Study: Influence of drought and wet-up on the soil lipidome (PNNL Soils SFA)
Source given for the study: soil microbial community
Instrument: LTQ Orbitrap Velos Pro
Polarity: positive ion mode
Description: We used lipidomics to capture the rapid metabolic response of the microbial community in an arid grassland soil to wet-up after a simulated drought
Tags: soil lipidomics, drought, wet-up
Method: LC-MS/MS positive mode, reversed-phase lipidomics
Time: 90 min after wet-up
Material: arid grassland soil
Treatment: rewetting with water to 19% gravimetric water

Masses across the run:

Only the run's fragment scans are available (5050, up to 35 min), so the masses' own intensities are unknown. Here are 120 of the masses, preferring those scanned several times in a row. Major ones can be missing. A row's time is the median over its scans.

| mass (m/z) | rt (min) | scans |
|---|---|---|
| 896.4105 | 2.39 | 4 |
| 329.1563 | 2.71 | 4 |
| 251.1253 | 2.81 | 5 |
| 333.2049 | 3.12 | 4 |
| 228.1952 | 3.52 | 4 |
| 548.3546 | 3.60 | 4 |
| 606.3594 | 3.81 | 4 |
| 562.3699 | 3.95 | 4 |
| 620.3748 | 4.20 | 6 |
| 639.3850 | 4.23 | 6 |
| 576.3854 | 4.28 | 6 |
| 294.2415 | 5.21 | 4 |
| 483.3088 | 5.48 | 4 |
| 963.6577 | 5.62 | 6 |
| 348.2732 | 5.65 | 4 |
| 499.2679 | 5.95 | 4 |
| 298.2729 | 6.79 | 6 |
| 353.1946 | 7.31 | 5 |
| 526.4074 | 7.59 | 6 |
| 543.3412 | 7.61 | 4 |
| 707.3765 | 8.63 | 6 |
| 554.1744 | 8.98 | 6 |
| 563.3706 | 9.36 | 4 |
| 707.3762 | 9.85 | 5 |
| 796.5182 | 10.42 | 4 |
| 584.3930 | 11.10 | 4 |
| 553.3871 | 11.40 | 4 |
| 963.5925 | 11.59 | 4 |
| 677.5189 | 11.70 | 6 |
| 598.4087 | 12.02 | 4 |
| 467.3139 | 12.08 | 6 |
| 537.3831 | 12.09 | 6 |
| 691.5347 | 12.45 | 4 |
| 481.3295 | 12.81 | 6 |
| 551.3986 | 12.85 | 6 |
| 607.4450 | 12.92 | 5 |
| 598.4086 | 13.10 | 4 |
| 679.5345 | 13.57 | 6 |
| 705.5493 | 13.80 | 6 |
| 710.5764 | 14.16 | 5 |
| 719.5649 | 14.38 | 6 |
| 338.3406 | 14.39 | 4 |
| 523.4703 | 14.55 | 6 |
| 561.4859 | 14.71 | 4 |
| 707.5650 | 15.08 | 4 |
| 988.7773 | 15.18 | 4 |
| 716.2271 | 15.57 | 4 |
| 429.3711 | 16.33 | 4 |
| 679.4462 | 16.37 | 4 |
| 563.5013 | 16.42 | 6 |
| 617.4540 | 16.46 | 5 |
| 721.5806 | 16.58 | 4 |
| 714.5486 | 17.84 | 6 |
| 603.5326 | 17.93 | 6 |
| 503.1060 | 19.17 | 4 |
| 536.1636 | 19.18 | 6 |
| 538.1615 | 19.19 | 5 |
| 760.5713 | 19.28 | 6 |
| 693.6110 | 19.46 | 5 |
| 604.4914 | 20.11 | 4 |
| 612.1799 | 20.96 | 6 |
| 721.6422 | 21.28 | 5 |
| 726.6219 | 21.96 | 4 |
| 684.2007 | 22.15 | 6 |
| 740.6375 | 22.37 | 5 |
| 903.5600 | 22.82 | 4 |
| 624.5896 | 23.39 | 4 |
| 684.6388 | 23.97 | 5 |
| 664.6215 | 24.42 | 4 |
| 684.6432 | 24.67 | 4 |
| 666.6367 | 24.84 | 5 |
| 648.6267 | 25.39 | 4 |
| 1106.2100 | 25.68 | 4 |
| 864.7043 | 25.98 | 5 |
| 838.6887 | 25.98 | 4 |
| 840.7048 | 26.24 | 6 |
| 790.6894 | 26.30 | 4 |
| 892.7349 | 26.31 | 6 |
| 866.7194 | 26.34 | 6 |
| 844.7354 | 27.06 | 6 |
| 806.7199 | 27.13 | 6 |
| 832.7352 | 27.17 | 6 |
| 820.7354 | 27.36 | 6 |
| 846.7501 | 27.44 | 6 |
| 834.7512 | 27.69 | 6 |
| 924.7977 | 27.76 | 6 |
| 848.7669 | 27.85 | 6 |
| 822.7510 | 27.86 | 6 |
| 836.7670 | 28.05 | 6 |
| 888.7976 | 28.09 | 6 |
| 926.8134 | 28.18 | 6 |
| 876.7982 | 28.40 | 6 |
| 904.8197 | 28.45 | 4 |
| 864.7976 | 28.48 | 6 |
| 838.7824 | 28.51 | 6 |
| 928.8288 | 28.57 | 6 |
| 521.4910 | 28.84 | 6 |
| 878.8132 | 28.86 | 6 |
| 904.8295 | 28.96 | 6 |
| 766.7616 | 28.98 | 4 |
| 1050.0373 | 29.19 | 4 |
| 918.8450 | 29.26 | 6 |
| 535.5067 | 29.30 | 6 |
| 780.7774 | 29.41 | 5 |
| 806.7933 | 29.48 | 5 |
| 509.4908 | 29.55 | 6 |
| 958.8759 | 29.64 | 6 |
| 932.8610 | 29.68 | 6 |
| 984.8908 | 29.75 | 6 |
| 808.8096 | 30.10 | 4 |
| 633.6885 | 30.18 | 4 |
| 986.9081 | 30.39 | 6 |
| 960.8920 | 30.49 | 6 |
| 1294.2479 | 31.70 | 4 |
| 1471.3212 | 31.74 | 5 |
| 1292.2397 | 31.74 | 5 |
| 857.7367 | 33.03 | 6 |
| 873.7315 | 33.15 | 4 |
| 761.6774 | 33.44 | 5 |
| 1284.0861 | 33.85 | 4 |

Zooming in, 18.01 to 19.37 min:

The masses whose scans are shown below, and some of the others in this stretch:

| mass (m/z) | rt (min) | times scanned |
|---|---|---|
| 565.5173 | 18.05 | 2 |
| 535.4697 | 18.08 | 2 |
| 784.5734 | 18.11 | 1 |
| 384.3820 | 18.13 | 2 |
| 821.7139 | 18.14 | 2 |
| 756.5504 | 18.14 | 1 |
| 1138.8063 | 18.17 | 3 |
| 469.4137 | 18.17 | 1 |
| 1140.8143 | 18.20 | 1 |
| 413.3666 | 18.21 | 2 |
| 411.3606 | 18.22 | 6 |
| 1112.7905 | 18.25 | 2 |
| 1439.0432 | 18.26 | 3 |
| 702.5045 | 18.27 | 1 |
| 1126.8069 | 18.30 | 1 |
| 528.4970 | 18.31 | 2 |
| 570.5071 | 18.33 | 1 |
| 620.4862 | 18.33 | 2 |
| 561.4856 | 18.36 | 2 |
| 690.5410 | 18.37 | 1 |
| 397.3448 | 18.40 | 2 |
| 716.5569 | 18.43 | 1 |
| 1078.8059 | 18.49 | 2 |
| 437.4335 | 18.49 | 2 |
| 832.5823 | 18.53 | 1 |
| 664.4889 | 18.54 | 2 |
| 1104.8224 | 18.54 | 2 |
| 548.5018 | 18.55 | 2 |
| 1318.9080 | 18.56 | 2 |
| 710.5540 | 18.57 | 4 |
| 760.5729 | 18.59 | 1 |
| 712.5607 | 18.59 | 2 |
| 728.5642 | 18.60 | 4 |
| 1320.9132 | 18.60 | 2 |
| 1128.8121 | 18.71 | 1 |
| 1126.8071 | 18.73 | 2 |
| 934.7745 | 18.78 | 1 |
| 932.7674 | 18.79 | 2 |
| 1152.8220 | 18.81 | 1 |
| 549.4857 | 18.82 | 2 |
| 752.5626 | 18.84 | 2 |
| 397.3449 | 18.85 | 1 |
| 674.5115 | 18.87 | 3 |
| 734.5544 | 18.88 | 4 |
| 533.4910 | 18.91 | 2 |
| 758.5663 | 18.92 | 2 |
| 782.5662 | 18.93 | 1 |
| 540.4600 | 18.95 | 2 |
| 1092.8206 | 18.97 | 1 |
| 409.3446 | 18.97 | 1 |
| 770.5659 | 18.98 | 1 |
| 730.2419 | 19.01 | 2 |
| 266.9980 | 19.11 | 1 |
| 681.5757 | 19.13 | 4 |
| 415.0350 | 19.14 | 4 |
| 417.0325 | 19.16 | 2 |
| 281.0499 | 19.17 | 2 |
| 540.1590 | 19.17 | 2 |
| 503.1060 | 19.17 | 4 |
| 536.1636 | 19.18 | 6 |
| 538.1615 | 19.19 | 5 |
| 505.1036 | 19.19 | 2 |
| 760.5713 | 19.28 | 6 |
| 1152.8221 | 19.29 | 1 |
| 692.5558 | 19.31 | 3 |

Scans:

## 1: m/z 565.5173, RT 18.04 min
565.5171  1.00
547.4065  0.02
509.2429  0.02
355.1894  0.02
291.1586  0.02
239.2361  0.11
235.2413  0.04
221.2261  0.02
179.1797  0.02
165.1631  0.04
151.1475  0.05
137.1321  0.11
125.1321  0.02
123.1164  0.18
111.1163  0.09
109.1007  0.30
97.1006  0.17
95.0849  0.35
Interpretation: Tentative composition C36H69O4+.
Annotated peaks:
- 95.0849 C7H11+
- 97.1006 C7H13+
- 109.1007 C8H13+
- 111.1163 C8H15+
- 123.1164 C9H15+
- 125.1321 C9H17+
- 137.1321 C10H17+
- 151.1475 C11H19+
- 165.1631 C12H21+
- 179.1797 C13H23+
- 221.2261 C16H29+
- 235.2413 C17H31+
- 239.2361 C16H31O+
- 565.5171 C36H69O4+ (precursor)

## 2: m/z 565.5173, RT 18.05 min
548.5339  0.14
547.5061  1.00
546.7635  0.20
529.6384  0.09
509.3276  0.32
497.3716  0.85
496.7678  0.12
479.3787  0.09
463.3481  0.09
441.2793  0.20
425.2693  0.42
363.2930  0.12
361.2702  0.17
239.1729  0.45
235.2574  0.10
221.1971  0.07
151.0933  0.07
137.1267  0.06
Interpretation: Composition C36H69O4+; not identified further.

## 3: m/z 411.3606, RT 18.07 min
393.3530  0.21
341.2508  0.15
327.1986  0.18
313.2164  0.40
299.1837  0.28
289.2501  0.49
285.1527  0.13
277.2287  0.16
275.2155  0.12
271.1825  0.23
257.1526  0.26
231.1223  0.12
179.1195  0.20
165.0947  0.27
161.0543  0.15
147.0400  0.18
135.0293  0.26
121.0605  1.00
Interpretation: Tentative composition C29H47O+. Some main peaks are unassigned, so the spectrum may be mixed.

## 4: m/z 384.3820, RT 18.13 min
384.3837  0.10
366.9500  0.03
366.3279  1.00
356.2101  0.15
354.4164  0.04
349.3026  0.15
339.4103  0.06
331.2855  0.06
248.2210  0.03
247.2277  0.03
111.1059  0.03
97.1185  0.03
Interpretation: Tentative composition C24H50NO2+. Some main peaks are unassigned, so the spectrum may be mixed.

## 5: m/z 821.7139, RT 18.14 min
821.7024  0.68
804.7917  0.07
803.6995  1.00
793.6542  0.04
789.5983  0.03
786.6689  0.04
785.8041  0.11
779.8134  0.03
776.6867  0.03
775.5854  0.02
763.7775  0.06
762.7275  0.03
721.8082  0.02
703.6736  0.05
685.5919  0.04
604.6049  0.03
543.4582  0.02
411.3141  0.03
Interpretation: Tentative composition C58H93O2+. Another ion of the same compound would help confirm this.

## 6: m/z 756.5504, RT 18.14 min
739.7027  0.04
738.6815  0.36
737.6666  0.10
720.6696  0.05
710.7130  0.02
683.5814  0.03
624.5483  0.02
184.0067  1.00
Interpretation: Tentative composition C42H79NO8P+. Class: Glycerophospholipids. This scan alone may not settle the call.

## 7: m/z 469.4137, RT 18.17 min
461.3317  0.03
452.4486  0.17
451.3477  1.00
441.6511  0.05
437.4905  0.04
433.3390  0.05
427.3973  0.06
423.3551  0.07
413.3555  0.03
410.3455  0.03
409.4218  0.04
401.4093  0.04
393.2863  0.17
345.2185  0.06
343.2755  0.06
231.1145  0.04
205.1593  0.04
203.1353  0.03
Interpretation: Composition C31H53N2O+; not identified further. This scan alone may not settle the call. Some main peaks are unassigned, so the spectrum may be mixed.

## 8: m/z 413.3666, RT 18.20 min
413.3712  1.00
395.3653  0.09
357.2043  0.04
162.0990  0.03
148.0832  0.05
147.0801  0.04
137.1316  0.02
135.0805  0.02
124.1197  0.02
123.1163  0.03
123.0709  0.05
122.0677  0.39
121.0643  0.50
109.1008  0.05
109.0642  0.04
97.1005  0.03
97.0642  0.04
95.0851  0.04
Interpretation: Fragments with one fitting formula: 123.1163 C9H15+, 121.0643 C8H9O+, 109.1008 C8H13+, 97.1005 C7H13+, 95.0851 C7H11+.

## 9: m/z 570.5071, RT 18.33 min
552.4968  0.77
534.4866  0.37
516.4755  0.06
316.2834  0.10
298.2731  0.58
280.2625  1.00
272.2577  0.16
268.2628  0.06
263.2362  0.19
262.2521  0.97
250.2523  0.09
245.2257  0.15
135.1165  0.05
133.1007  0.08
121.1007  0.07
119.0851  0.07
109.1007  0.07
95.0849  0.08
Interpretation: Ion C34H68NO5+, likely [M+H]+ of C34H67NO5; structure open.
Annotated peaks:
- 95.0849 C7H11+
- 109.1007 C8H13+
- 119.0851 C9H11+
- 121.1007 C9H13+
- 133.1007 C10H13+
- 135.1165 C10H15+
- 245.2257 C18H29+
- 250.2523 C17H32N+
- 262.2521 C18H32N+
- 263.2362 C18H31O+
- 268.2628 C17H34NO+
- 272.2577 C16H34NO2+
- 280.2625 C18H34NO+
- 298.2731 C18H36NO2+
- 316.2834 C18H38NO3+
- 516.4755 C34H62NO2+ (loss of 3 H2O)
- 534.4866 C34H64NO3+ (loss of 2 H2O)
- 552.4968 C34H66NO4+ (loss of H2O)

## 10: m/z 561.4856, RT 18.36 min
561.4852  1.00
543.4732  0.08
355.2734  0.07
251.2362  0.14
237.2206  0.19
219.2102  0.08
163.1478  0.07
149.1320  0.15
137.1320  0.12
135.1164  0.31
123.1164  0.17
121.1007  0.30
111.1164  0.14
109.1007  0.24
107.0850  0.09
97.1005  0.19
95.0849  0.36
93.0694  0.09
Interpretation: Tentative composition C36H65O4+.
Annotated peaks:
- 93.0694 C7H9+
- 95.0849 C7H11+
- 97.1005 C7H13+
- 107.0850 C8H11+
- 109.1007 C8H13+
- 111.1164 C8H15+
- 121.1007 C9H13+
- 123.1164 C9H15+
- 135.1164 C10H15+
- 137.1320 C10H17+
- 149.1320 C11H17+
- 163.1478 C12H19+
- 219.2102 C16H27+
- 237.2206 C16H29O+
- 251.2362 C17H31O+
- 543.4732 C36H63O3+ (loss of H2O)
- 561.4852 C36H65O4+ (precursor)

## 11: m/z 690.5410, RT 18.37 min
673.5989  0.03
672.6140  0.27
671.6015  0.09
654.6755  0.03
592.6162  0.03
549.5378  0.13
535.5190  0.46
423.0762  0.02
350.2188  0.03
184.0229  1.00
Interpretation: Tentative composition C38H77NO7P+. This scan alone may not settle the call.

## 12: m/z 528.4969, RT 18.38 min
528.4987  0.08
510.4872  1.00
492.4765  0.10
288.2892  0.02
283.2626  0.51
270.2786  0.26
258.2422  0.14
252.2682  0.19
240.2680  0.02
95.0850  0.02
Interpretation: Tentatively the lipid Cer 32:0;O3 (C32H65NO4, [M+H]+).
Annotated peaks:
- 252.2682 C17H34N+
- 258.2422 C15H32NO2+
- 270.2786 C17H36NO+
- 283.2626 C18H35O2+
- 492.4765 C32H62NO2+ (loss of 2 H2O)
- 510.4872 C32H64NO3+ (loss of H2O)
- 528.4987 C32H66NO4+ (precursor)

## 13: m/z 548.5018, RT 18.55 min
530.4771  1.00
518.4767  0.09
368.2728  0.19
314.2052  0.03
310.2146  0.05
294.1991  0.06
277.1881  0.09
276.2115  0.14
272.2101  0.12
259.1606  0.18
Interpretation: Composition C35H66NO3+; not identified further. This scan alone may not settle the call. Some main peaks are unassigned, so the spectrum may be mixed.

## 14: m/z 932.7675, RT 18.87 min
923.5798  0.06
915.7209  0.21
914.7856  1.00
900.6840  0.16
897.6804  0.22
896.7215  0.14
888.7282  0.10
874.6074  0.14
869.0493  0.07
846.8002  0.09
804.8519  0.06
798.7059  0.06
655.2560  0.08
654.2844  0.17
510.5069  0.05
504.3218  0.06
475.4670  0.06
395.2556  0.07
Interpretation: Tentative composition C60H102NO6+. Some main peaks are unassigned, so the spectrum may be mixed.

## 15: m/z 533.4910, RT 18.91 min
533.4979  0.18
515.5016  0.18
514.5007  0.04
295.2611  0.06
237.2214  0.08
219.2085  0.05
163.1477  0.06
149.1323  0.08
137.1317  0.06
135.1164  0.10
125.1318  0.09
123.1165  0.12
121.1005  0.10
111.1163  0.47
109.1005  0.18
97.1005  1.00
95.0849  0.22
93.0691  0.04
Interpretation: Tentative composition C35H65O3+.
Annotated peaks:
- 95.0849 C7H11+
- 97.1005 C7H13+
- 109.1005 C8H13+
- 111.1163 C8H15+
- 121.1005 C9H13+
- 123.1165 C9H15+
- 125.1318 C9H17+
- 135.1164 C10H15+
- 137.1317 C10H17+
- 149.1323 C11H17+
- 163.1477 C12H19+
- 237.2214 C16H29O+
- 295.2611 C19H35O2+

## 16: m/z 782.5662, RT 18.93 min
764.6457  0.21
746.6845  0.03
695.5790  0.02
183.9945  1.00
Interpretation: Likely the lipid PC 36:4 (C44H80NO8P, [M+H]+).

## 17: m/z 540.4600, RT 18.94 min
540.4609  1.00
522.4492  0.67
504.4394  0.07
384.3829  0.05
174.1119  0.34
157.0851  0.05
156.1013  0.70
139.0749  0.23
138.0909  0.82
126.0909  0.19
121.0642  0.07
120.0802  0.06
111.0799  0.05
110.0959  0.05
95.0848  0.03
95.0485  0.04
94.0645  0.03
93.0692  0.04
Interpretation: Likely the lipid Cer 32:2;O4 (C32H61NO5, [M+H]+).
Annotated peaks:
- 93.0692 C7H9+
- 95.0485 C6H7O+
- 110.0959 C7H12N+
- 111.0799 C7H11O+
- 120.0802 C8H10N+
- 121.0642 C8H9O+
- 126.0909 C7H12NO+
- 138.0909 C8H12NO+
- 139.0749 C8H11O2+
- 156.1013 C8H14NO2+
- 157.0851 C8H13O3+
- 174.1119 C8H16NO3+
- 384.3829 C24H50NO2+
- 504.4394 C32H58NO3+ (loss of 2 H2O)
- 522.4492 C32H60NO4+ (loss of H2O)
- 540.4609 C32H62NO5+ (precursor)

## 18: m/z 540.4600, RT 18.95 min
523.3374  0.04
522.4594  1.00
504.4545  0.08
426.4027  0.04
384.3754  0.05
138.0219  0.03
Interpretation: Composition C32H62NO5+; not identified further. This scan alone may not settle the call. Some main peaks are unassigned, so the spectrum may be mixed.

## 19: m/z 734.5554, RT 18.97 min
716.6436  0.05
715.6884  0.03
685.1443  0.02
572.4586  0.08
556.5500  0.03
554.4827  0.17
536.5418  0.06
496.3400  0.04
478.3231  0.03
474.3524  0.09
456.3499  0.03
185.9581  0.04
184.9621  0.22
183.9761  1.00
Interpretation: Tentative composition C43H76NO8+. This scan alone may not settle the call. Some main peaks are unassigned, so the spectrum may be mixed.

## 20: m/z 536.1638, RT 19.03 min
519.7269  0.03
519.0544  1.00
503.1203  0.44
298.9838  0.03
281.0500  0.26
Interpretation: Likely siloxane background ion. This scan alone may not settle the call.

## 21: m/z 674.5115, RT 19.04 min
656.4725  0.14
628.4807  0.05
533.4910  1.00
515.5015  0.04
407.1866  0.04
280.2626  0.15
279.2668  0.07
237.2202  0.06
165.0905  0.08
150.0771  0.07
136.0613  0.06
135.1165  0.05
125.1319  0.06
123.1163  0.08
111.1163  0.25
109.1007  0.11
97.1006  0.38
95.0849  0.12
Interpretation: Ion C37H73NO7P+, likely [M+H]+ of C37H72NO7P; structure open.
Annotated peaks:
- 95.0849 C7H11+
- 97.1006 C7H13+
- 109.1007 C8H13+
- 111.1163 C8H15+
- 123.1163 C9H15+
- 125.1319 C9H17+
- 135.1165 C10H15+
- 165.0905 C10H13O2+
- 237.2202 C16H29O+
- 279.2668 C19H35O+
- 280.2626 C18H34NO+
- 515.5015 C32H67O4+
- 533.4910 C35H65O3+
- 656.4725 C37H69O7P+•

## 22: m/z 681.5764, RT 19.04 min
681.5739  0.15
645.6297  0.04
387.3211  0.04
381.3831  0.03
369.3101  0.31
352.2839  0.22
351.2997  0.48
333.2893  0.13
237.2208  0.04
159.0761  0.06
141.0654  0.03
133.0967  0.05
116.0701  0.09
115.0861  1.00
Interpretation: [M+H]+ of C40H76N2O6; a weak lead is CCCCCCCCCCCCCC(CC(=O)NC(CCCN)C(=O)O)OC(=O)CC(O)CCCCCCCC1CC1CCCCCC or something close to it.
Annotated peaks:
- 115.0861 C5H11N2O+
- 116.0701 C5H10NO2+
- 133.0967 C5H13N2O2+
- 159.0761 C6H11N2O3+
- 237.2208 C16H29O+
- 333.2893 C21H37N2O+
- 351.2997 C21H39N2O2+
- 352.2839 C21H38NO3+
- 369.3101 C21H41N2O3+
- 681.5739 C40H77N2O6+ (precursor)

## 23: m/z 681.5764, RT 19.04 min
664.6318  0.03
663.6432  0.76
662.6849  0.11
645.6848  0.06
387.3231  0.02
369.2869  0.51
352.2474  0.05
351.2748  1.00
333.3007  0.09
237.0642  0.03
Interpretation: [M+H]+ of C40H76N2O6; a weak lead is CCCCCCCCCCCCCC(CC(=O)NC(CCCN)C(=O)O)OC(=O)CC(O)CCCCCCCC1CC1CCCCCC or something close to it. Class: Carboxylic acids and derivatives. This scan alone may not settle the call.
Annotated peaks:
- 351.2748 C21H37NO3+•
- 352.2474 C20H34NO4+
Candidates for C40H76N2O6 [M+H]+, with the chance of each:
- 0.27 CCCCCCCCCCCCCC(CC(=O)NC(CCCN)C(=O)O)OC(=O)CC(O)CCCCCCCC1CC1CCCCCC
- 0.19 CCCCCCCCCCCCCC(CC(=O)NC(CCCN)C(=O)O)OC(=O)C(O)CCCCCCCCC1CC1CCCCCC
- 0.54 something else

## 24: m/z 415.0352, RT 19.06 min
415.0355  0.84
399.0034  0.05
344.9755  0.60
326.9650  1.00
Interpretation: Likely inorganic or metal-containing ion.

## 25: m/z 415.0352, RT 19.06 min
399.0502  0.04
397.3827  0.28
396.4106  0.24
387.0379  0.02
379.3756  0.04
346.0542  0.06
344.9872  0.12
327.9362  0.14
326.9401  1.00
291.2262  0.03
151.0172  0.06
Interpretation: Likely inorganic or metal-containing ion. This scan alone may not settle the call.

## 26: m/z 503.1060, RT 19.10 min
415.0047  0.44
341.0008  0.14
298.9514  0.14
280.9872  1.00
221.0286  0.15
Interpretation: Likely siloxane background ion. This scan alone may not settle the call.

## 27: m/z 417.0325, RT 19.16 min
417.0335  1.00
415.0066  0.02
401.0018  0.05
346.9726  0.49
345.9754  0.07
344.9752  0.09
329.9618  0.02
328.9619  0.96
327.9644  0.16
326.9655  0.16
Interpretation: Likely inorganic or metal-containing ion.

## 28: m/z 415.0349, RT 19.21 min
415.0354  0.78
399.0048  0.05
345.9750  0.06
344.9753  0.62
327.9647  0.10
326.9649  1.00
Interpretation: Likely inorganic or metal-containing ion.

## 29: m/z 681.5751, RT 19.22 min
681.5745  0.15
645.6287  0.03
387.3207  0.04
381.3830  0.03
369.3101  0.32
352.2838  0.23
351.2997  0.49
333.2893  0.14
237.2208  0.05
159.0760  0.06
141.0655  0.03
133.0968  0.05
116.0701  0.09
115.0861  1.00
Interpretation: [M+H]+ of C40H76N2O6; a weak lead is CCCCCCCCCCCCCC(CC(=O)NC(CCCN)C(=O)O)OC(=O)CC(O)CCCCCCCC1CC1CCCCCC or something close to it. Class: Carboxylic acids and derivatives.
Annotated peaks:
- 115.0861 C5H11N2O+
- 116.0701 C5H10NO2+
- 133.0968 C5H13N2O2+
- 159.0760 C6H11N2O3+
- 237.2208 C16H29O+
- 333.2893 C21H37N2O+
- 351.2997 C21H39N2O2+
- 352.2838 C21H38NO3+
- 369.3101 C21H41N2O3+
- 681.5745 C40H77N2O6+ (precursor)
Candidates for C40H76N2O6 [M+H]+, with the chance of each:
- 0.34 CCCCCCCCCCCCCC(CC(=O)NC(CCCN)C(=O)O)OC(=O)CC(O)CCCCCCCC1CC1CCCCCC
- 0.23 CCCCCCCCCCCCCC(CC(=O)NC(CCCN)C(=O)O)OC(=O)C(O)CCCCCCCCC1CC1CCCCCC
- 0.43 something else

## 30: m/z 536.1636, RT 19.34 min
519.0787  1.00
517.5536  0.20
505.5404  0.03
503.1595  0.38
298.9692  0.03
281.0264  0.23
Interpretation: Likely siloxane background ion. This scan alone may not settle the call.

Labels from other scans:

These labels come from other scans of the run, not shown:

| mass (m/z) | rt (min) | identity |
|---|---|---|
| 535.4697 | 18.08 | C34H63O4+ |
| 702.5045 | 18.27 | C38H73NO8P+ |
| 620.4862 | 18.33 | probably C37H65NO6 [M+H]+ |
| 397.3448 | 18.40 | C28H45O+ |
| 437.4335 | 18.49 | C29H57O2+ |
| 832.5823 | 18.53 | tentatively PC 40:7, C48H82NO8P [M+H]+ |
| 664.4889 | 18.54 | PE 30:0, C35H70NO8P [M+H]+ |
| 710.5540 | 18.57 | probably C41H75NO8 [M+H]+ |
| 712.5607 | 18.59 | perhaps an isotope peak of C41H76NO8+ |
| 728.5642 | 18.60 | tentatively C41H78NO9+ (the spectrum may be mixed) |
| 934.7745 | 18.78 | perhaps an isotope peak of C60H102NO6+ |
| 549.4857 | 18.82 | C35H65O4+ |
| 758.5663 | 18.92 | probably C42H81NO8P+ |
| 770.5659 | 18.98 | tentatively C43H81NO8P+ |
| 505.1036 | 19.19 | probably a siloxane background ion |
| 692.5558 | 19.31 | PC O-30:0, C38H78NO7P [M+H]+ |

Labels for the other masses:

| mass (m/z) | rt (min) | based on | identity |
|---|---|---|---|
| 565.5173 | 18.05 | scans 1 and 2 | tentatively C36H69O4+ |
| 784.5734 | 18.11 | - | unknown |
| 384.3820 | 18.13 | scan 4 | tentatively C24H50NO2+ (the spectrum may be mixed) |
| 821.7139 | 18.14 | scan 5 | tentatively C58H93O2+ |
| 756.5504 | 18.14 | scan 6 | tentatively C42H79NO8P+ |
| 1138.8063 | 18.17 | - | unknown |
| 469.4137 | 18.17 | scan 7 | probably C31H53N2O+ (the spectrum may be mixed) |
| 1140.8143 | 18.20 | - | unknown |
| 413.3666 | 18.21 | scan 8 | unknown |
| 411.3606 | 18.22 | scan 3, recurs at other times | tentatively C29H47O+ (the spectrum may be mixed) (perhaps background, or a peak's tail) |
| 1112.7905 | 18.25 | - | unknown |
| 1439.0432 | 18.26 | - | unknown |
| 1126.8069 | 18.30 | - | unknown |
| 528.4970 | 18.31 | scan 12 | tentatively Cer 32:0;O3, C32H65NO4 [M+H]+ |
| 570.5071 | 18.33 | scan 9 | probably C34H67NO5 [M+H]+ |
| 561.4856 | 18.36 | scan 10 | tentatively C36H65O4+ |
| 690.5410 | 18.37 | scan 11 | tentatively C38H77NO7P+ |
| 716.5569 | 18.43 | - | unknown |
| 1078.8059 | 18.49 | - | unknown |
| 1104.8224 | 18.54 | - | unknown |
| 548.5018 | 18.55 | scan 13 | probably C35H66NO3+ (the spectrum may be mixed) |
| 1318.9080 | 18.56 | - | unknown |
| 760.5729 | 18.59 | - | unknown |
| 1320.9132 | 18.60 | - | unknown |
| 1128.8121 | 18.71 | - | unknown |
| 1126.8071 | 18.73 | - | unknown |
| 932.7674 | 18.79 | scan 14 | tentatively C60H102NO6+ (the spectrum may be mixed) |
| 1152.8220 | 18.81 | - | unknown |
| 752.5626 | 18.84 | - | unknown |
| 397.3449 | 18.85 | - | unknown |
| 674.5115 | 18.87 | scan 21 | probably C37H72NO7P [M+H]+ |
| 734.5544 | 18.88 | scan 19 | tentatively C43H76NO8+ (the spectrum may be mixed) |
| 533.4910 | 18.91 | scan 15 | tentatively C35H65O3+ |
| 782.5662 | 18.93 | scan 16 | likely PC 36:4, C44H80NO8P [M+H]+ |
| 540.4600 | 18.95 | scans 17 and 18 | likely Cer 32:2;O4, C32H61NO5 [M+H]+ |
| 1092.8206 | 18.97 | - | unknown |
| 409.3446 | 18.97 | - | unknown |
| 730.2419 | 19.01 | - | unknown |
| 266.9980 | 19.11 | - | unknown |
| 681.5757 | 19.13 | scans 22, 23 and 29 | tentatively CCCCCCCCCCCCCC(CC(=O)NC(CCCN)C(=O)O)OC(=O)CC(O)CCCCCCCC1CC1CCCCCC or an isomer, C40H76N2O6 [M+H]+ |
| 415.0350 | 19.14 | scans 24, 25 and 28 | probably an inorganic or metal-containing ion |
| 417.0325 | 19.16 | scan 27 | probably an inorganic or metal-containing ion |
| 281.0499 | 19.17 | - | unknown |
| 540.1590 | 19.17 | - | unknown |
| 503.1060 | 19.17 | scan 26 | probably a siloxane background ion |
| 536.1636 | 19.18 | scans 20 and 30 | probably a siloxane background ion |
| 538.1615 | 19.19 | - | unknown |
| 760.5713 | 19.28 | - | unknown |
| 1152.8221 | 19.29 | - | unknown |